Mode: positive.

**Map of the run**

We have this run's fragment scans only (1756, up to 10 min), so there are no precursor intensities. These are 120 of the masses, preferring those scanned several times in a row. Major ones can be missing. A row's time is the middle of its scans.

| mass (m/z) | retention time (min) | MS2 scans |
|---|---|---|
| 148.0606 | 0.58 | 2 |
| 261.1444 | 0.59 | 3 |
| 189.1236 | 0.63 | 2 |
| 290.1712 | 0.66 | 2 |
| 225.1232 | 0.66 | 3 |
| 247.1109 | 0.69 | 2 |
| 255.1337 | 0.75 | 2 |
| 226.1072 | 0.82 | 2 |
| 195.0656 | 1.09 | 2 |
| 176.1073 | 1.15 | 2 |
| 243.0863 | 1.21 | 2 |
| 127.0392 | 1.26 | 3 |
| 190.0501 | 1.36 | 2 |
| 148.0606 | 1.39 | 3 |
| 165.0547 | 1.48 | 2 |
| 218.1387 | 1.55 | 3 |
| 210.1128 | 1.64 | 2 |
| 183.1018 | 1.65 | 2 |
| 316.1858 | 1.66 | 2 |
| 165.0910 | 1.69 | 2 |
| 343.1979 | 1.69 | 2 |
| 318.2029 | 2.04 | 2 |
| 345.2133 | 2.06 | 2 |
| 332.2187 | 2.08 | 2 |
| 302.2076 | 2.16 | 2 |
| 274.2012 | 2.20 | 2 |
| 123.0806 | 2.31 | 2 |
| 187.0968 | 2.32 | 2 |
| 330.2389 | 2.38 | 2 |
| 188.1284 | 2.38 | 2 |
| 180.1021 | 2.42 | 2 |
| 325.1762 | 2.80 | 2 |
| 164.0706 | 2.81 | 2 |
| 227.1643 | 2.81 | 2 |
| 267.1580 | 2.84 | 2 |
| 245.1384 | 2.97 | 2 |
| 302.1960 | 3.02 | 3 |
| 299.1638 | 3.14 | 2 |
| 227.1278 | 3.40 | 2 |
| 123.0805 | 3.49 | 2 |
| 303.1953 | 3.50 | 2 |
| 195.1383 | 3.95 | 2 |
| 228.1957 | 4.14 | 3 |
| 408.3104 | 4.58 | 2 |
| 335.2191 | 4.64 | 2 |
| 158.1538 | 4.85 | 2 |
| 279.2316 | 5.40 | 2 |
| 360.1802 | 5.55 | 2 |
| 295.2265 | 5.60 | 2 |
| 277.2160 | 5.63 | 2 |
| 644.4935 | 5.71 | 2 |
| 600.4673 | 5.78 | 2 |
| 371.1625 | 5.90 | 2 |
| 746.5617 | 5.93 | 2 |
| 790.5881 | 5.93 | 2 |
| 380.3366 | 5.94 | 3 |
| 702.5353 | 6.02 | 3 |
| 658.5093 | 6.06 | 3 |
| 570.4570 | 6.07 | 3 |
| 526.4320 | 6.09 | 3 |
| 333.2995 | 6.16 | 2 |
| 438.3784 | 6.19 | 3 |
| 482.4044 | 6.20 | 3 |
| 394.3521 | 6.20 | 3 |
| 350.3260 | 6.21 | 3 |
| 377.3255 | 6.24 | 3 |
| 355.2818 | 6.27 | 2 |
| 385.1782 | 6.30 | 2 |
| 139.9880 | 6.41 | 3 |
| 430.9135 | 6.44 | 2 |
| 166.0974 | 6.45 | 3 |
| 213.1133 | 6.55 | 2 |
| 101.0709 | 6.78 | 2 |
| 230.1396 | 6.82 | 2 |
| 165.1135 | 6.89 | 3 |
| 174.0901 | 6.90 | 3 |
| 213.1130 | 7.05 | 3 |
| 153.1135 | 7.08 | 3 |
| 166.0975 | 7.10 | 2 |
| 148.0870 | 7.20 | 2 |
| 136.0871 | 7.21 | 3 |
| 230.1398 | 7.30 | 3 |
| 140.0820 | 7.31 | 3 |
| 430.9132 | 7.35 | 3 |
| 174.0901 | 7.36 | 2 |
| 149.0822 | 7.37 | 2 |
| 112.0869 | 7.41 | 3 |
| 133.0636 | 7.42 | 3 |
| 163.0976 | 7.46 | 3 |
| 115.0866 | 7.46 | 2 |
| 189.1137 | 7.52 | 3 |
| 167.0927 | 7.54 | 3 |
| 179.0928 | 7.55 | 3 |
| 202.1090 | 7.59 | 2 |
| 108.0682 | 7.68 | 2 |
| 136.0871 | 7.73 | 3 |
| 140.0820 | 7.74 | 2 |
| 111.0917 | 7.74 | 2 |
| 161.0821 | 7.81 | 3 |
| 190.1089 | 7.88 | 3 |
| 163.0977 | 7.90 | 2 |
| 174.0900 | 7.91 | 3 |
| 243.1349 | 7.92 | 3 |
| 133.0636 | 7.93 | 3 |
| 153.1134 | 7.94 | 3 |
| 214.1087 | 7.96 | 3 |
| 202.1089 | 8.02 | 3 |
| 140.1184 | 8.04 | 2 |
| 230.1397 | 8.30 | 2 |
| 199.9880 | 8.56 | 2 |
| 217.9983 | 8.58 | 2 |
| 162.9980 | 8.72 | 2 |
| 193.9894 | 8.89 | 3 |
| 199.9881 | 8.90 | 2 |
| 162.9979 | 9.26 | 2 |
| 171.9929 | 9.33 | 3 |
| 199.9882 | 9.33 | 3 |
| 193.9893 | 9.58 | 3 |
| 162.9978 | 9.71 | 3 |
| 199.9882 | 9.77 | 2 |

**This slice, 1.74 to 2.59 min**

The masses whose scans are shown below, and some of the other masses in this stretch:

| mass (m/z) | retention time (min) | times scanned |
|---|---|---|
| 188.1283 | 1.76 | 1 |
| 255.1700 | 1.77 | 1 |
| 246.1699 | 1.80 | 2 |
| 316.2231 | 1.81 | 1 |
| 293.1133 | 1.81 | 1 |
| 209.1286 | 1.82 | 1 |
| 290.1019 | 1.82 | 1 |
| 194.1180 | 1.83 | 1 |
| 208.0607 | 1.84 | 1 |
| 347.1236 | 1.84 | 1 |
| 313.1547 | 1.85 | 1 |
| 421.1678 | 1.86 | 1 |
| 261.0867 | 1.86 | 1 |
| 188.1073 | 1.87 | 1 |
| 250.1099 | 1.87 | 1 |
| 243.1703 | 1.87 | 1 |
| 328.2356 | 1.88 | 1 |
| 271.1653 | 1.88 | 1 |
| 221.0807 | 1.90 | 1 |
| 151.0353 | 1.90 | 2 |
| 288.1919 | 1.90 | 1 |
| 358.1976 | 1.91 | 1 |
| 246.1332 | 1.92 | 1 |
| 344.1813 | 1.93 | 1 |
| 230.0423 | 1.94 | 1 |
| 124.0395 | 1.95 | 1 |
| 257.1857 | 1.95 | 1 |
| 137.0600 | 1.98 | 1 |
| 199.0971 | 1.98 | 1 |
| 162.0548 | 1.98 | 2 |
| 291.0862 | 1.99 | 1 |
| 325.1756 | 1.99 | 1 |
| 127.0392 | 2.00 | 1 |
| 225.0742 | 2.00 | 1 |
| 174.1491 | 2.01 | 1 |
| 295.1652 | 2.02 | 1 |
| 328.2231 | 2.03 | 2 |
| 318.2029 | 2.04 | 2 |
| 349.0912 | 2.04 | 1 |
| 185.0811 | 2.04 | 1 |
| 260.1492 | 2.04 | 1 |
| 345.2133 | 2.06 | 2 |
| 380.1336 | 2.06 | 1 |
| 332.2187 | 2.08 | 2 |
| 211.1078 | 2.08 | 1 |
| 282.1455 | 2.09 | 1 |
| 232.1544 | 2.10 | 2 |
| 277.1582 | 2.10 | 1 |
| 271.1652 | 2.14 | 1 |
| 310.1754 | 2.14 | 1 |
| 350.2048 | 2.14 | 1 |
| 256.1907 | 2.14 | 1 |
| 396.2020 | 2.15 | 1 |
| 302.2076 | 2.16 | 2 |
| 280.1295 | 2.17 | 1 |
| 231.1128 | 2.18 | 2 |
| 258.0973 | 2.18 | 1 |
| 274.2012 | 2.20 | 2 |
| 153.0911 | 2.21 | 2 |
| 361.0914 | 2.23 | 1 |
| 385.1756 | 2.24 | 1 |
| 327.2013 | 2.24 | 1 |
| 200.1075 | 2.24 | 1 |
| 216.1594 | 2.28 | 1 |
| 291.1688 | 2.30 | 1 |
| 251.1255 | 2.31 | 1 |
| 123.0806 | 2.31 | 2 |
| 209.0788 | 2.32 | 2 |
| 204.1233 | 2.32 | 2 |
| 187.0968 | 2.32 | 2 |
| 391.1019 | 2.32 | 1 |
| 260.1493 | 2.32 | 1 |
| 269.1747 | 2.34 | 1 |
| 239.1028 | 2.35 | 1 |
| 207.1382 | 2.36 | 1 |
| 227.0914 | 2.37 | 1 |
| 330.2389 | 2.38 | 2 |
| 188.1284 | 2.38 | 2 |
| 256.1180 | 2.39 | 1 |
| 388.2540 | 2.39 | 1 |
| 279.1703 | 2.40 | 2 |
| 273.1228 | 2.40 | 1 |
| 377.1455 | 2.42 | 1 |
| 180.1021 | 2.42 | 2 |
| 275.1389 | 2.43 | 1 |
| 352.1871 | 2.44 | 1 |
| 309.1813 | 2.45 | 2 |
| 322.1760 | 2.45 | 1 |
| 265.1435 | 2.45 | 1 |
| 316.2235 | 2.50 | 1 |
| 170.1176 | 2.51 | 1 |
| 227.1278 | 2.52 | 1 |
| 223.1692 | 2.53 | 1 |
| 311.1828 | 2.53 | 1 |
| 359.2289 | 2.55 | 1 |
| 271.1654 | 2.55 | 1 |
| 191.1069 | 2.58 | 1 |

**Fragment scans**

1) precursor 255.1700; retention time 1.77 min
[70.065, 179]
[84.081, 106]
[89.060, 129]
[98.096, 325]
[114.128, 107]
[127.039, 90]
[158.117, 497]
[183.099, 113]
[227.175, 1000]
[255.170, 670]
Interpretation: Best ion formula, uncertain: C13H23N2O3+. Estimated probability 0.88.
Peak assignments: 70.065: C4H8N+; 84.081: C5H10N+; 98.096: C6H12N+; 114.128: C7H16N+; 127.039: C6H7O3+; 158.117: C8H16NO2+ (C5H7NO lost); 227.175: C12H23N2O2+ (CO lost); 255.170: C13H23N2O3+ precursor

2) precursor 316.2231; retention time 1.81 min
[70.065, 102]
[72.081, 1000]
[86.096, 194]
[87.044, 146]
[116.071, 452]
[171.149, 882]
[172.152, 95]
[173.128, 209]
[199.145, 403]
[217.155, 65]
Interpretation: Likely CC(C)C(N)C(=O)NC(C(=O)NC(C(=O)O)C(C)C)C(C)C or a close isomer (C15H29N3O4, [M+H]+). Estimated probability 0.70.
Peak assignments: 70.065: C4H8N+; 72.081: C4H10N+; 86.096: C5H12N+; 87.044: C4H7O2+; 116.071: C5H10NO2+; 171.149: C9H19N2O+; 173.128: C8H17N2O2+; 199.145: C10H19N2O2+; 217.155: C10H21N2O3+ (C5H9NO lost)

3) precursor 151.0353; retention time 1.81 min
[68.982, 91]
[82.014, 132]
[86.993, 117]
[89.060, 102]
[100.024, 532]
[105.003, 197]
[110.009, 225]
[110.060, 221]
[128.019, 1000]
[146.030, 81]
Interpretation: Probably not a sample metabolite as such: magnesium adduct ion, MgC5H7N2O2+. Estimated probability 0.79.

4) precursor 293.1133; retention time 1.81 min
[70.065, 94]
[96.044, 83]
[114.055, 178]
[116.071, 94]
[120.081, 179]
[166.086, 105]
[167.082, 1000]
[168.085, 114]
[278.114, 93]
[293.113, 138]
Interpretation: Ion C14H17N2O5+, likely [M+H]+ of C14H16N2O5; structure open. Estimated probability 0.83.
Peak assignments: 70.065: C4H8N+; 96.044: C5H6NO+; 114.055: C5H8NO2+; 116.071: C5H10NO2+; 120.081: C8H10N+; 166.086: C9H12NO2+; 167.082: C8H11N2O2+; 293.113: C14H17N2O5+ precursor

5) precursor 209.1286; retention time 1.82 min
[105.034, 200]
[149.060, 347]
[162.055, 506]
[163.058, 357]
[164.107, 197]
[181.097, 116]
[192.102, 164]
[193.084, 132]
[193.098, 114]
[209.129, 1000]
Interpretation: Best ion formula, uncertain: C11H17N2O2+. Estimated probability 0.50.
Peak assignments: 105.034: C7H5O+; 149.060: C9H9O2+ (C2H8N2 lost); 164.107: C10H14NO+ (CH3NO lost); 181.097: C9H13N2O2+ (C2H4 lost); 192.102: C11H14NO2+ (NH3 lost); 193.098: C10H13N2O2+ (CH4 lost); 209.129: C11H17N2O2+ precursor

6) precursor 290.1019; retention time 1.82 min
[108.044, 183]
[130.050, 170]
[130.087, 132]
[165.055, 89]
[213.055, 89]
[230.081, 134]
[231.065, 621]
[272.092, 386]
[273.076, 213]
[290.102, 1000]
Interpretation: Ion formula C15H16NO5+; adduct and structure open. May be an in-source fragment. Estimated probability 0.99.
Peak assignments: 108.044: C6H6NO+; 130.050: C5H8NO3+; 165.055: C9H9O3+; 213.055: C13H9O3+ (C2H7NO2 lost); 230.081: C13H12NO3+ (C2H4O2 lost); 231.065: C13H11O4+ (C2H5NO lost); 272.092: C15H14NO4+ (H2O lost); 273.076: C15H13O5+ (NH3 lost); 290.102: C15H16NO5+ precursor

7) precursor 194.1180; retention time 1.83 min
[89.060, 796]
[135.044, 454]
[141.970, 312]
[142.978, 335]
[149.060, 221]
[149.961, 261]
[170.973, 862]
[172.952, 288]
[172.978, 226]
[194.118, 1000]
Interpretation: Best ion formula, uncertain: C11H16NO2+. This scan alone may not settle the call. Some main peaks are unassigned, so the spectrum may be mixed.

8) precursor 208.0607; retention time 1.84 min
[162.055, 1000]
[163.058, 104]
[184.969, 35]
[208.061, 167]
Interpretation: Ion C10H10NO4+, likely [M+H]+ of C10H9NO4; structure open. Estimated probability 0.90.
Peak assignments: 162.055: C9H8NO2+ (CH2O2 lost); 208.061: C10H10NO4+ precursor

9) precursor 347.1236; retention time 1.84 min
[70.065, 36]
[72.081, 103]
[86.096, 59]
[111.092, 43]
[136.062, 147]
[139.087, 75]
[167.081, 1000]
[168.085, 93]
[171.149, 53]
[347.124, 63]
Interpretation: Best ion formula, uncertain: C17H19N2O6+. This spectrum alone may not be enough to confirm it. Estimated probability 0.66.
Structure candidates for C17H18N2O6 [M+H]+, most likely first: 11% O=C(O)c1cc2c([nH]c3ccccc32)c(C(O)CC(O)C(O)CO)n1 (in silico); 89% something else
Peak assignments: 72.081: C4H10N+; 86.096: C5H12N+; 111.092: C6H11N2+; 139.087: C7H11N2O+; 167.081: C8H11N2O2+; 347.124: C17H19N2O6+ precursor

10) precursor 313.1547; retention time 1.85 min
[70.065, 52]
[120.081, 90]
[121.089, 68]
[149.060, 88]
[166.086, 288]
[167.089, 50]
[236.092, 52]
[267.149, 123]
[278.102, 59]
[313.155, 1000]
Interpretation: Ion C18H21N2O3+, likely [M+H]+ of C18H20N2O3; structure open. Estimated probability 0.85.
Peak assignments: 70.065: C4H8N+; 120.081: C8H10N+; 121.089: C8H11N+•; 149.060: C9H9O2+; 166.086: C9H12NO2+; 267.149: C17H19N2O+ (CH2O2 lost); 313.155: C18H21N2O3+ precursor

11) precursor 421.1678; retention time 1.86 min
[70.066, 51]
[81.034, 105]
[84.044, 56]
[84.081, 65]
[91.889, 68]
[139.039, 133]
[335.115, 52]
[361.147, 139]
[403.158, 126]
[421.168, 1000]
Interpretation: Best ion formula, uncertain: C20H23F2N4O4+. Estimated probability 0.51.
Structure candidates for C20H22F2N4O4 [M+H]+, most likely first: 43% CC(N)C(=O)NC1CCN(c2c(F)cc3c(=O)c(C(=O)O)cn(C4CC4)c3c2F)C1; 57% something else
Peak assignments: 70.066: C4H8N+; 81.034: C5H5O+; 84.044: C4H6NO+; 84.081: C5H10N+; 335.115: C15H16FN4O4+ (C5H7F lost); 361.147: C18H19F2N4O2+ (C2H4O2 lost); 403.158: C20H21F2N4O3+ (H2O lost); 421.168: C20H23F2N4O4+ precursor

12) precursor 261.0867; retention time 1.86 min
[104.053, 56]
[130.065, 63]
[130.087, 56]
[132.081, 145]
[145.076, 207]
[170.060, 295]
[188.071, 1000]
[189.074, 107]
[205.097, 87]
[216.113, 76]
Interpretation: Tentatively O=C(O)C1Cc2c([nH]c3ccccc23)C(C(=O)O)N1 (C13H12N2O4, [M+H]+). Estimated probability 0.68.
Structure candidates for C13H12N2O4 [M+H]+, most likely first: 68% O=C(O)C1Cc2c([nH]c3ccccc23)C(C(=O)O)N1; 32% something else
Peak assignments: 130.065: C9H8N+; 132.081: C9H10N+; 145.076: C9H9N2+; 170.060: C11H8NO+ (C2H5NO3 lost); 188.071: C11H10NO2+ (C2H3NO2 lost); 205.097: C11H13N2O2+ (C2O2 lost)

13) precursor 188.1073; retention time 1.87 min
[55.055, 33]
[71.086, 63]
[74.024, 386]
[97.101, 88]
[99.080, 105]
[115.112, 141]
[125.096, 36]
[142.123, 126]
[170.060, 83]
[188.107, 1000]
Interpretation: Best ion formula, uncertain: C12H14NO+. This spectrum alone may not be enough to confirm it.

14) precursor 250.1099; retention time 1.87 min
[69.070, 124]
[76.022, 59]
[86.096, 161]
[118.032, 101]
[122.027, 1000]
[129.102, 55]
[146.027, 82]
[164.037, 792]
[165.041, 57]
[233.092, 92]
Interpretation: Ion C10H20NO4S+, likely [M+H]+ of C10H19NO4S; structure open. Estimated probability 0.96. Class: Carboxylic acids and derivatives.
Structure candidates for C10H19NO4S [M+H]+, most likely first: 17% N-acetylfelinine*, CC(=O)NC(CSC(C)(C)CCO)C(=O)O; 4% CC(=O)NC(CSCCC(C)(C)O)C(=O)O; 79% something else
Peak assignments: 69.070: C5H9+; 76.022: C2H6NS+; 86.096: C5H12N+; 118.032: C4H8NOS+; 122.027: C3H8NO2S+; 146.027: C5H8NO2S+; 164.037: C5H10NO3S+ (C5H10O lost)

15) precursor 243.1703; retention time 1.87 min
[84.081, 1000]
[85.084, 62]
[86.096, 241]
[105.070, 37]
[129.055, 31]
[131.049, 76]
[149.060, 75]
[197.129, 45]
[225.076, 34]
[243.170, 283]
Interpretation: Ion C12H23N2O3+, likely [M+H]+ of C12H22N2O3; structure open. Estimated probability 0.84. Class: Carboxylic acids and derivatives.
Peak assignments: 84.081: C5H10N+; 86.096: C5H12N+; 131.049: C9H7O+; 197.129: C10H17N2O2+ (C2H6O lost); 243.170: C12H23N2O3+ precursor

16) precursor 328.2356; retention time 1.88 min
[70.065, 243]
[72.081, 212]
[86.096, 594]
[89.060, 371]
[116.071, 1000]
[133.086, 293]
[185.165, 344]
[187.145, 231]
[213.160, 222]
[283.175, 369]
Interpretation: By mass alone: 116.071 C5H10NO2+, 89.060 C4H9O2+, 86.096 C5H12N+, 72.081 C4H10N+, 70.065 C4H8N+. Possible markers: 89.060 (polyethylene glycol unit), 86.096 (leucine or isoleucine immonium), 70.065 (proline immonium). No confident formula. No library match.

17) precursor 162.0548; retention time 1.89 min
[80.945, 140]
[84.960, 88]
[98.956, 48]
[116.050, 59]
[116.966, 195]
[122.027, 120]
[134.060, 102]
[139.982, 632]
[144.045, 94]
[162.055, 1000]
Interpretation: Best ion formula, uncertain: C9H8NO2+.

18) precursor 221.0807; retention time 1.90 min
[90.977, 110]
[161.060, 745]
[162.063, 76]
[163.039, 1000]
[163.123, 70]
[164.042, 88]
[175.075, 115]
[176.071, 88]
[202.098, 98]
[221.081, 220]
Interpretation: Tentatively hispolon, CC(=O)C=C(O)C=Cc1ccc(O)c(O)c1 (C12H12O4, [M+H]+). Estimated probability 0.64.
Structure candidates for C12H12O4 [M+H]+, most likely first: 64% hispolon, CC(=O)C=C(O)C=Cc1ccc(O)c(O)c1; 36% something else
Peak assignments: 161.060: C10H9O2+ (C2H4O2 lost); 163.039: C9H7O3+ (C3H6O lost); 175.075: C11H11O2+ (CH2O2 lost); 221.081: C12H13O4+ precursor

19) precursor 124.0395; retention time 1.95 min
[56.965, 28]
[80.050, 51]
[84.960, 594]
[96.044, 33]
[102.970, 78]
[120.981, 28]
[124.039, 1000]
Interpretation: Best ion formula, uncertain: C6H6NO2+. May be an in-source fragment.

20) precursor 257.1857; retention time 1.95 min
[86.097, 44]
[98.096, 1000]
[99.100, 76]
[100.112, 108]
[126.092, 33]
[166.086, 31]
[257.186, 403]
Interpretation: Ion C13H25N2O3+, likely [M+H]+ of C13H24N2O3; structure open. Estimated probability 0.95. Class: Carboxylic acids and derivatives.
Peak assignments: 86.097: C5H12N+; 98.096: C6H12N+; 100.112: C6H14N+; 257.186: C13H25N2O3+ precursor

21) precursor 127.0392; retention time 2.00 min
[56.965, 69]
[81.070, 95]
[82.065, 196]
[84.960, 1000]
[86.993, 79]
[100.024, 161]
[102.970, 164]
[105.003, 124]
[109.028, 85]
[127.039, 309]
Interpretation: Best ion formula, uncertain: C6H7O3+. This ion alone may not settle the call. Some main peaks are unassigned, so the spectrum may be mixed.

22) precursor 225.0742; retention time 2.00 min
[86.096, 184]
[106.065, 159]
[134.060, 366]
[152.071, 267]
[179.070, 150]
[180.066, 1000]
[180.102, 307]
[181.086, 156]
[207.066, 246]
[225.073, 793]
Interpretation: By mass alone: 152.071 C8H10NO2+, 106.065 C7H8N+. No confident formula. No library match.

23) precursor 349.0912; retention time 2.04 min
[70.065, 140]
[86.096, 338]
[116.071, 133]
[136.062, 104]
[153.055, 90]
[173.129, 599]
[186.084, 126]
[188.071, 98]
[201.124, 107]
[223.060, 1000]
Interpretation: By mass alone: 173.129 C8H17N2O2+, 153.055 C8H9O3+, 136.062 C5H6N5+, 116.071 C5H10NO2+, 86.096 C5H12N+, 70.065 C4H8N+. Possible markers: 86.096 (leucine or isoleucine immonium). No confident formula. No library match.

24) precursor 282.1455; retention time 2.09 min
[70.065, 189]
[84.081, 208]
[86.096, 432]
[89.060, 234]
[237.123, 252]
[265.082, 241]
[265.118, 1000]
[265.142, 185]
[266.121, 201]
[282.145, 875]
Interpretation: Losses from the precursor: NH3 to 265.118. Tentative formulas, best first: C13H20N3O4+ 0.65. The first would be C13H19N3O4 as [M+H]+. Under C13H20N3O4+: peaks explained: 265.118 C13H17N2O4+, 237.123 C12H17N2O3+, 89.060 C4H9O2+, 86.096 C5H12N+, 84.081 C5H10N+, 70.065 C4H8N+. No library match.

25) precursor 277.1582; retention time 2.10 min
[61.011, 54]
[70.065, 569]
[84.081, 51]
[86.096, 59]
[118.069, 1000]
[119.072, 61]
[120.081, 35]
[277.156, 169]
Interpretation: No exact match. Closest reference: Met-Leu, CSCCC(N)C(=O)NC(CC(C)C)C(=O)O ([M+H]+ 263.1424), shifted by +14.0157 (+CH2). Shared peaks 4, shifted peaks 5. That gives C12H24N2O3S ([M+H]+). The link is tentative.
Peak assignments: 61.011: C2H5S+; 70.065: C4H8N+; 84.081: C5H10N+; 86.096: C5H12N+; 118.069: C5H12NS+; 120.081: C8H10N+; 277.156: C12H25N2O3S+ precursor

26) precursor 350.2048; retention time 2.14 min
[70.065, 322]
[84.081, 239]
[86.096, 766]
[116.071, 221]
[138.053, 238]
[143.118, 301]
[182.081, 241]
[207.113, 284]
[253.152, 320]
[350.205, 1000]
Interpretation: Ion C16H29N3NaO4+, likely [M+Na]+ of C16H29N3O4; structure open. Estimated probability 0.92.
Peak assignments: 70.065: C4H8N+; 84.081: C5H10N+; 86.096: C5H12N+; 116.071: C5H10NO2+; 138.053: C5H9NNaO2+; 143.118: C7H15N2O+; 182.081: C9H12NO3+; 207.113: C11H15N2O2+; 253.152: C11H22N2NaO3+ (C5H7NO lost); 350.205: C16H29N3NaO4+ precursor

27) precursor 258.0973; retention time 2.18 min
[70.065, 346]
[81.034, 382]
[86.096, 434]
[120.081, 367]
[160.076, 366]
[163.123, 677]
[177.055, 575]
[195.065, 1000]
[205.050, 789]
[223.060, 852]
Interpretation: Ion C11H16NO6+, likely [M+H]+ of C11H15NO6; structure open. This scan alone may not settle the call. Estimated probability 0.84.
Peak assignments: 70.065: C4H8N+; 81.034: C5H5O+; 86.096: C5H12N+; 120.081: C8H10N+; 160.076: C10H10NO+; 177.055: C10H9O3+; 195.065: C10H11O4+ (CH5NO2 lost); 205.050: C11H9O4+ (2 H2O + NH3 lost); 223.060: C11H11O5+ (H2O + NH3 lost)

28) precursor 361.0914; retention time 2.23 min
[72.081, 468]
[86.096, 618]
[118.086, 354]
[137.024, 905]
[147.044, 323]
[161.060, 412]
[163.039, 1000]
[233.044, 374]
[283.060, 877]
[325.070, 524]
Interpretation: Losses from the precursor: 2 H2O to 325.070. By mass alone: 118.086 C5H12NO2+, 86.096 C5H12N+, 72.081 C4H10N+. Possible markers: 86.096 (leucine or isoleucine immonium). No confident formula. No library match.

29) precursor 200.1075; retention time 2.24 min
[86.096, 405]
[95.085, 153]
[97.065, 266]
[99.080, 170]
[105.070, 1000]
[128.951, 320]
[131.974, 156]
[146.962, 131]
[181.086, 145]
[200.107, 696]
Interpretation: Best ion formula, uncertain: C13H14NO+. Estimated probability 0.73.
Peak assignments: 95.085: C7H11+; 97.065: C6H9O+; 105.070: C8H9+ (C5H5NO lost); 200.107: C13H14NO+ precursor

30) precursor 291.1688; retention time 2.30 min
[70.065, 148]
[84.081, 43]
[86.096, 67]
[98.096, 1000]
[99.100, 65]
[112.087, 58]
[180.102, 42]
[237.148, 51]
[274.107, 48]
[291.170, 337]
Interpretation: Ion C16H23N2O3+, likely [M+H]+ of C16H22N2O3; structure open. Estimated probability 0.92. Class: Carboxylic acids and derivatives.
Structure candidates for C16H22N2O3 [M+H]+, most likely first: 5% CN1CCCCC1C(=O)NC(Cc1ccccc1)C(=O)O; 5% 2-(azepane-2-carbonylamino)-3-phenylpropanoic acid, O=C(O)C(Cc1ccccc1)NC(=O)C1CCCCCN1; 90% something else
Peak assignments: 70.065: C4H8N+; 84.081: C5H10N+; 86.096: C5H12N+; 98.096: C6H12N+; 180.102: C10H14NO2+; 237.148: C14H21O3+ (C2H2N2 lost); 291.170: C16H23N2O3+ precursor

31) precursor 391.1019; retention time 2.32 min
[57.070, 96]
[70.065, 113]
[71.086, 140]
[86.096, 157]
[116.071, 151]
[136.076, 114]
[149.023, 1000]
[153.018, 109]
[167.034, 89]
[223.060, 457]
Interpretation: By mass alone: 136.076 C8H10NO+, 116.071 C5H10NO2+, 86.096 C5H12N+, 71.086 C5H11+, 70.065 C4H8N+, 57.070 C4H9+. Possible markers: 86.096 (leucine or isoleucine immonium). No confident formula. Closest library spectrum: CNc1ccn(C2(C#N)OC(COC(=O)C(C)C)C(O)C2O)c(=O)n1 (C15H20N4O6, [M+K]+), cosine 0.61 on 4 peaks; too weak to name it.

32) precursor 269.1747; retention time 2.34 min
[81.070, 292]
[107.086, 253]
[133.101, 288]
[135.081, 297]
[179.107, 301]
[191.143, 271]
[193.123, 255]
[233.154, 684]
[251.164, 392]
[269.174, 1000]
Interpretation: Level 3: related to the [M+H-H2O]+ ion of Dihydroartemisinin, CC1CCC2C(C)C(O)OC3OC4(C)CCC1C32OO4, with +H2 (+2.0157 Da). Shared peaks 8, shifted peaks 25. Ion formula C15H25O4+. The scaffold is a hypothesis.
Peak assignments: 81.070: C6H9+; 107.086: C8H11+; 133.101: C10H13+; 135.081: C9H11O+; 191.143: C13H19O+ (C2H6O3 lost); 193.123: C12H17O2+ (C3H8O2 lost); 233.154: C15H21O2+ (2 H2O lost); 251.164: C15H23O3+ (H2O lost); 269.174: C15H25O4+ precursor

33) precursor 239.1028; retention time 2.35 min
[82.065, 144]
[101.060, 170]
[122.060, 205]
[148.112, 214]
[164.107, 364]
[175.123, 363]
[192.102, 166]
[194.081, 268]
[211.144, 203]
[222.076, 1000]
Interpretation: Ion formula C11H15N2O4+; adduct and structure open. Estimated probability 0.99.
Peak assignments: 82.065: C5H8N+; 101.060: C5H9O2+; 122.060: C7H8NO+; 148.112: C10H14N+ (CHNO4 lost); 164.107: C10H14NO+ (CHNO3 lost); 194.081: C10H12NO3+ (CH3NO lost); 222.076: C11H12NO4+ (NH3 lost)

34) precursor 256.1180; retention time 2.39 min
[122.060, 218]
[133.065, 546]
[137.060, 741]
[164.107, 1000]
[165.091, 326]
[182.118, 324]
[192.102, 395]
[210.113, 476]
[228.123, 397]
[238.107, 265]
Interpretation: Ion formula C12H18NO5+; adduct and structure open. Estimated probability 0.99.
Peak assignments: 122.060: C7H8NO+; 133.065: C9H9O+; 137.060: C8H9O2+; 164.107: C10H14NO+ (C2H4O4 lost); 165.091: C10H13O2+ (C2H5NO3 lost); 182.118: C10H16NO2+ (C2H2O3 lost); 192.102: C11H14NO2+ (CH2O2 + H2O lost); 210.113: C11H16NO3+ (CH2O2 lost); 228.123: C11H18NO4+ (CO lost); 238.107: C12H16NO4+ (H2O lost)

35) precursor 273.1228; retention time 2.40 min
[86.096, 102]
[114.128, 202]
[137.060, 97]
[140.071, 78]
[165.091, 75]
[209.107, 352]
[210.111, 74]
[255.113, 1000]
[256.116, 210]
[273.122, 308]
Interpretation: Ion C15H17N2O3+, likely [M+H]+ of C15H16N2O3; structure open. Estimated probability 0.73.
Peak assignments: 86.096: C5H12N+; 137.060: C8H9O2+; 140.071: C7H10NO2+; 165.091: C10H13O2+; 209.107: C14H13N2+ (CH2O2 + H2O lost); 255.113: C15H15N2O2+ (H2O lost); 273.122: C15H17N2O3+ precursor

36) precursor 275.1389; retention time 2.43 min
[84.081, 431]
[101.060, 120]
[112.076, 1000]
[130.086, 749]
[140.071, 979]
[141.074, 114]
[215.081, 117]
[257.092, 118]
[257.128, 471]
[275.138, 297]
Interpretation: Ion C15H19N2O3+, likely [M+H]+ of C15H18N2O3; structure open. Estimated probability 0.91.
Structure candidates for C15H18N2O3 [M+H]+, most likely first: 10% O=C(O)CCCCNCC(=O)c1c[nH]c2ccccc12 (in silico); 90% something else
Peak assignments: 84.081: C5H10N+; 101.060: C5H9O2+; 112.076: C6H10NO+; 130.086: C6H12NO2+; 140.071: C7H10NO2+; 215.081: C12H11N2O2+ (C3H8O lost); 257.128: C15H17N2O2+ (H2O lost); 275.138: C15H19N2O3+ precursor

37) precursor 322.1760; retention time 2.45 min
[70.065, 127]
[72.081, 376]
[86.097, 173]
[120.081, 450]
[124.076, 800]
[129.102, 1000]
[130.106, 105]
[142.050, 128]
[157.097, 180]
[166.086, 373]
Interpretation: Ion C16H24N3O4+, likely [M+H]+ of C16H23N3O4; structure open. Estimated probability 0.98.
Peak assignments: 70.065: C4H8N+; 72.081: C4H10N+; 86.097: C5H12N+; 120.081: C8H10N+; 124.076: C7H10NO+; 129.102: C6H13N2O+; 142.050: C6H8NO3+; 157.097: C7H13N2O2+; 166.086: C9H12NO2+

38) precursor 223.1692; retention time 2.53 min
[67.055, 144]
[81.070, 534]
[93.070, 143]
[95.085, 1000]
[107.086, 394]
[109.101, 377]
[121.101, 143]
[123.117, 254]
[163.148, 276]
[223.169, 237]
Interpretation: Ion formula C14H23O2+; adduct and structure open. Estimated probability 1.00.
Peak assignments: 67.055: C5H7+; 81.070: C6H9+; 93.070: C7H9+; 95.085: C7H11+; 107.086: C8H11+; 109.101: C8H13+; 121.101: C9H13+; 123.117: C9H15+; 163.148: C12H19+ (C2H4O2 lost); 223.169: C14H23O2+ precursor

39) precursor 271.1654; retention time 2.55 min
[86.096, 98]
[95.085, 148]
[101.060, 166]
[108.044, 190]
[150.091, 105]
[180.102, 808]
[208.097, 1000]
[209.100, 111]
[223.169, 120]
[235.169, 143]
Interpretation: Best ion formula, uncertain: C13H23N2O4+. Estimated probability 0.51.
Peak assignments: 86.096: C5H12N+; 95.085: C7H11+; 101.060: C5H9O2+; 108.044: C6H6NO+; 150.091: C9H12NO+; 180.102: C10H14NO2+ (C3H9NO2 lost); 208.097: C11H14NO3+

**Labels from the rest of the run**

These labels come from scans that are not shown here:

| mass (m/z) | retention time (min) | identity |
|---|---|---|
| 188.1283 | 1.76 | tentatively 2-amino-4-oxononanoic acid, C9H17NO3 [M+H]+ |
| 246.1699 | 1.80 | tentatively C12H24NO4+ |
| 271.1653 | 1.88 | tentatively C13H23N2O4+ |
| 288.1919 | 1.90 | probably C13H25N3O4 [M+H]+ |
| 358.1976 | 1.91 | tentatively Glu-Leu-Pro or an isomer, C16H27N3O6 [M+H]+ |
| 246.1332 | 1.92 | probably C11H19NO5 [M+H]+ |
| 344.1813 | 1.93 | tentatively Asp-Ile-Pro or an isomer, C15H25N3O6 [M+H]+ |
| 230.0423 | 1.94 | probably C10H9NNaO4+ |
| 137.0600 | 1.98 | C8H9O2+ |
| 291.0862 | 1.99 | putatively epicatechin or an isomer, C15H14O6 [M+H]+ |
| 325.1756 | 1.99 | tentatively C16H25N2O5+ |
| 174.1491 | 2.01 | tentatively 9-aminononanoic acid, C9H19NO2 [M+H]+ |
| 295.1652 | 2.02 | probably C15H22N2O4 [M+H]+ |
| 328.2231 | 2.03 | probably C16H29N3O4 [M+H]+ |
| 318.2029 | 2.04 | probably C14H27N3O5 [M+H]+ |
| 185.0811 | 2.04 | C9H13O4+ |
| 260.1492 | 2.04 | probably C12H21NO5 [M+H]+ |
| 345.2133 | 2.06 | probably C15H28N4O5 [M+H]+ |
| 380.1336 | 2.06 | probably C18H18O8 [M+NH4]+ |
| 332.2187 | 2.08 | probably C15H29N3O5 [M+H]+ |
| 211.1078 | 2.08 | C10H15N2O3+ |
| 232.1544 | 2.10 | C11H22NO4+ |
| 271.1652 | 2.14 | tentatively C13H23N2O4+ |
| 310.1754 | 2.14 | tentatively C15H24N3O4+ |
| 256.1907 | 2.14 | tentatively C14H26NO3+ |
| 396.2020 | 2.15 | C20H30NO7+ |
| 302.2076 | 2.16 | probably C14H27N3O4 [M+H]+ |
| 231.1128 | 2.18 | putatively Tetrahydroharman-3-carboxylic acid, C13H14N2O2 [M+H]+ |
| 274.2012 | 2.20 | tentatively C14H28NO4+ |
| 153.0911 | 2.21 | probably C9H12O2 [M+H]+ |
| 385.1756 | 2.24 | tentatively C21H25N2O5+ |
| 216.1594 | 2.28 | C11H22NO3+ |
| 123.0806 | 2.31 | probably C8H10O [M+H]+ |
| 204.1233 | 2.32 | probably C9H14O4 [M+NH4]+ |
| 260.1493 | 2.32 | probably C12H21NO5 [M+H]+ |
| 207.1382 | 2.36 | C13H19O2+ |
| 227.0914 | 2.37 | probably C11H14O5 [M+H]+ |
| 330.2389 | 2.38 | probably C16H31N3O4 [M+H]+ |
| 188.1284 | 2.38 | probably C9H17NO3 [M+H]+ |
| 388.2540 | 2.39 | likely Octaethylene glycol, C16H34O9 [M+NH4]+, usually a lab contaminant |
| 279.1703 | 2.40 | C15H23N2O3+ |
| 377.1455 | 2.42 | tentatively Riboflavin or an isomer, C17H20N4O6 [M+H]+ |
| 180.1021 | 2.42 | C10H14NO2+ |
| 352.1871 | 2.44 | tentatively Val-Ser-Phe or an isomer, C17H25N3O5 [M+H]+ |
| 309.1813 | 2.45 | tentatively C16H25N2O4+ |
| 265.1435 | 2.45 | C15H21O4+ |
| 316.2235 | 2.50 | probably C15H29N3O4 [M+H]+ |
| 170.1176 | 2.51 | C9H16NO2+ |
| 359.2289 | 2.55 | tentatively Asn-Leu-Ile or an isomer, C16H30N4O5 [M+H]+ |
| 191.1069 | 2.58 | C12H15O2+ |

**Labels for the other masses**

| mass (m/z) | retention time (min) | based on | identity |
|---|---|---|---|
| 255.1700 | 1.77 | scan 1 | tentatively C13H23N2O3+ |
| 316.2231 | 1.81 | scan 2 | likely CC(C)C(N)C(=O)NC(C(=O)NC(C(=O)O)C(C)C)C(C)C or an isomer, C15H29N3O4 [M+H]+ |
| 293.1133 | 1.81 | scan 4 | probably C14H16N2O5 [M+H]+ |
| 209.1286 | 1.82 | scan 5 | tentatively C11H17N2O2+ |
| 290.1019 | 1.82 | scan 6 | C15H16NO5+ |
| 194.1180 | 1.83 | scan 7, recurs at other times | tentatively C11H16NO2+ (the spectrum may be mixed) (perhaps background, or a peak's tail) |
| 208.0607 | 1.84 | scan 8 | probably C10H9NO4 [M+H]+ |
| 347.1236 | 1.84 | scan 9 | tentatively C17H19N2O6+ |
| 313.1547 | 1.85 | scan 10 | probably C18H20N2O3 [M+H]+ |
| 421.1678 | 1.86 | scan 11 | tentatively C20H23F2N4O4+ |
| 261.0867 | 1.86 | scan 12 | tentatively O=C(O)C1Cc2c([nH]c3ccccc23)C(C(=O)O)N1, C13H12N2O4 [M+H]+ |
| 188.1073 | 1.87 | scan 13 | tentatively C12H14NO+ |
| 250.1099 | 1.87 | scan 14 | probably C10H19NO4S [M+H]+ |
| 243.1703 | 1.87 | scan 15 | probably C12H22N2O3 [M+H]+ |
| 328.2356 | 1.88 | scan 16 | unlabelled |
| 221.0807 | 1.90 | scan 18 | tentatively hispolon, C12H12O4 [M+H]+ |
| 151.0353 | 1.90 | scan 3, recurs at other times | probably a magnesium adduct ion (perhaps background, or a peak's tail) |
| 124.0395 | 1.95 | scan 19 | tentatively C6H6NO2+ |
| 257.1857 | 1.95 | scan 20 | probably C13H24N2O3 [M+H]+ |
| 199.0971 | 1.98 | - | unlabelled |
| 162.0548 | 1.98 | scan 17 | tentatively C9H8NO2+ |
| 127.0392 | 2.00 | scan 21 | tentatively C6H7O3+ (the spectrum may be mixed) |
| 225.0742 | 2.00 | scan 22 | unlabelled |
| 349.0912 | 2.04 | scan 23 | unlabelled |
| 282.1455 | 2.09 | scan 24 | unlabelled |
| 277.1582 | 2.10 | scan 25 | probably C12H24N2O3S [M+H]+ |
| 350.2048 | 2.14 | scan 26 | probably C16H29N3O4 [M+Na]+ |
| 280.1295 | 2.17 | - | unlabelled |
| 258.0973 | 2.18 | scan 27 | probably C11H15NO6 [M+H]+ |
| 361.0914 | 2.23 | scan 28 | unlabelled |
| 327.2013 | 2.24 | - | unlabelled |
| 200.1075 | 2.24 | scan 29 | tentatively C13H14NO+ |
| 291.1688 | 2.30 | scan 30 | probably C16H22N2O3 [M+H]+ |
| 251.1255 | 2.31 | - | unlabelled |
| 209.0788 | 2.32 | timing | probably [M+Na]+ of the molecule that gives 204.1233 (C9H14O4) |
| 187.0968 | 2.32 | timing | probably [M+H]+ of the molecule that gives 204.1233 (C9H14O4) |
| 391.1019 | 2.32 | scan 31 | unlabelled |
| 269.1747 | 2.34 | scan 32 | C15H25O4+ |
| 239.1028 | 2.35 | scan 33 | C11H15N2O4+ |
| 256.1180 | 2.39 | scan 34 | C12H18NO5+ |
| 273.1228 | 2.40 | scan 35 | probably C15H16N2O3 [M+H]+ |
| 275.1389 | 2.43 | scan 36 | probably C15H18N2O3 [M+H]+ |
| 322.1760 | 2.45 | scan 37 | probably C16H23N3O4 [M+H]+ |
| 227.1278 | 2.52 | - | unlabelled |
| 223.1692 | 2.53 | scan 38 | C14H23O2+ |
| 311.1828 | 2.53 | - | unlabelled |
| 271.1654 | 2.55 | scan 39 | tentatively C13H23N2O4+ |

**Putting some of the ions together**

- At 2.32 min, 3 masses probably come from one molecule, C9H14O4: 204.1233 [M+NH4]+, 187.0968 [M+H]+ and 209.0788 [M+Na]+.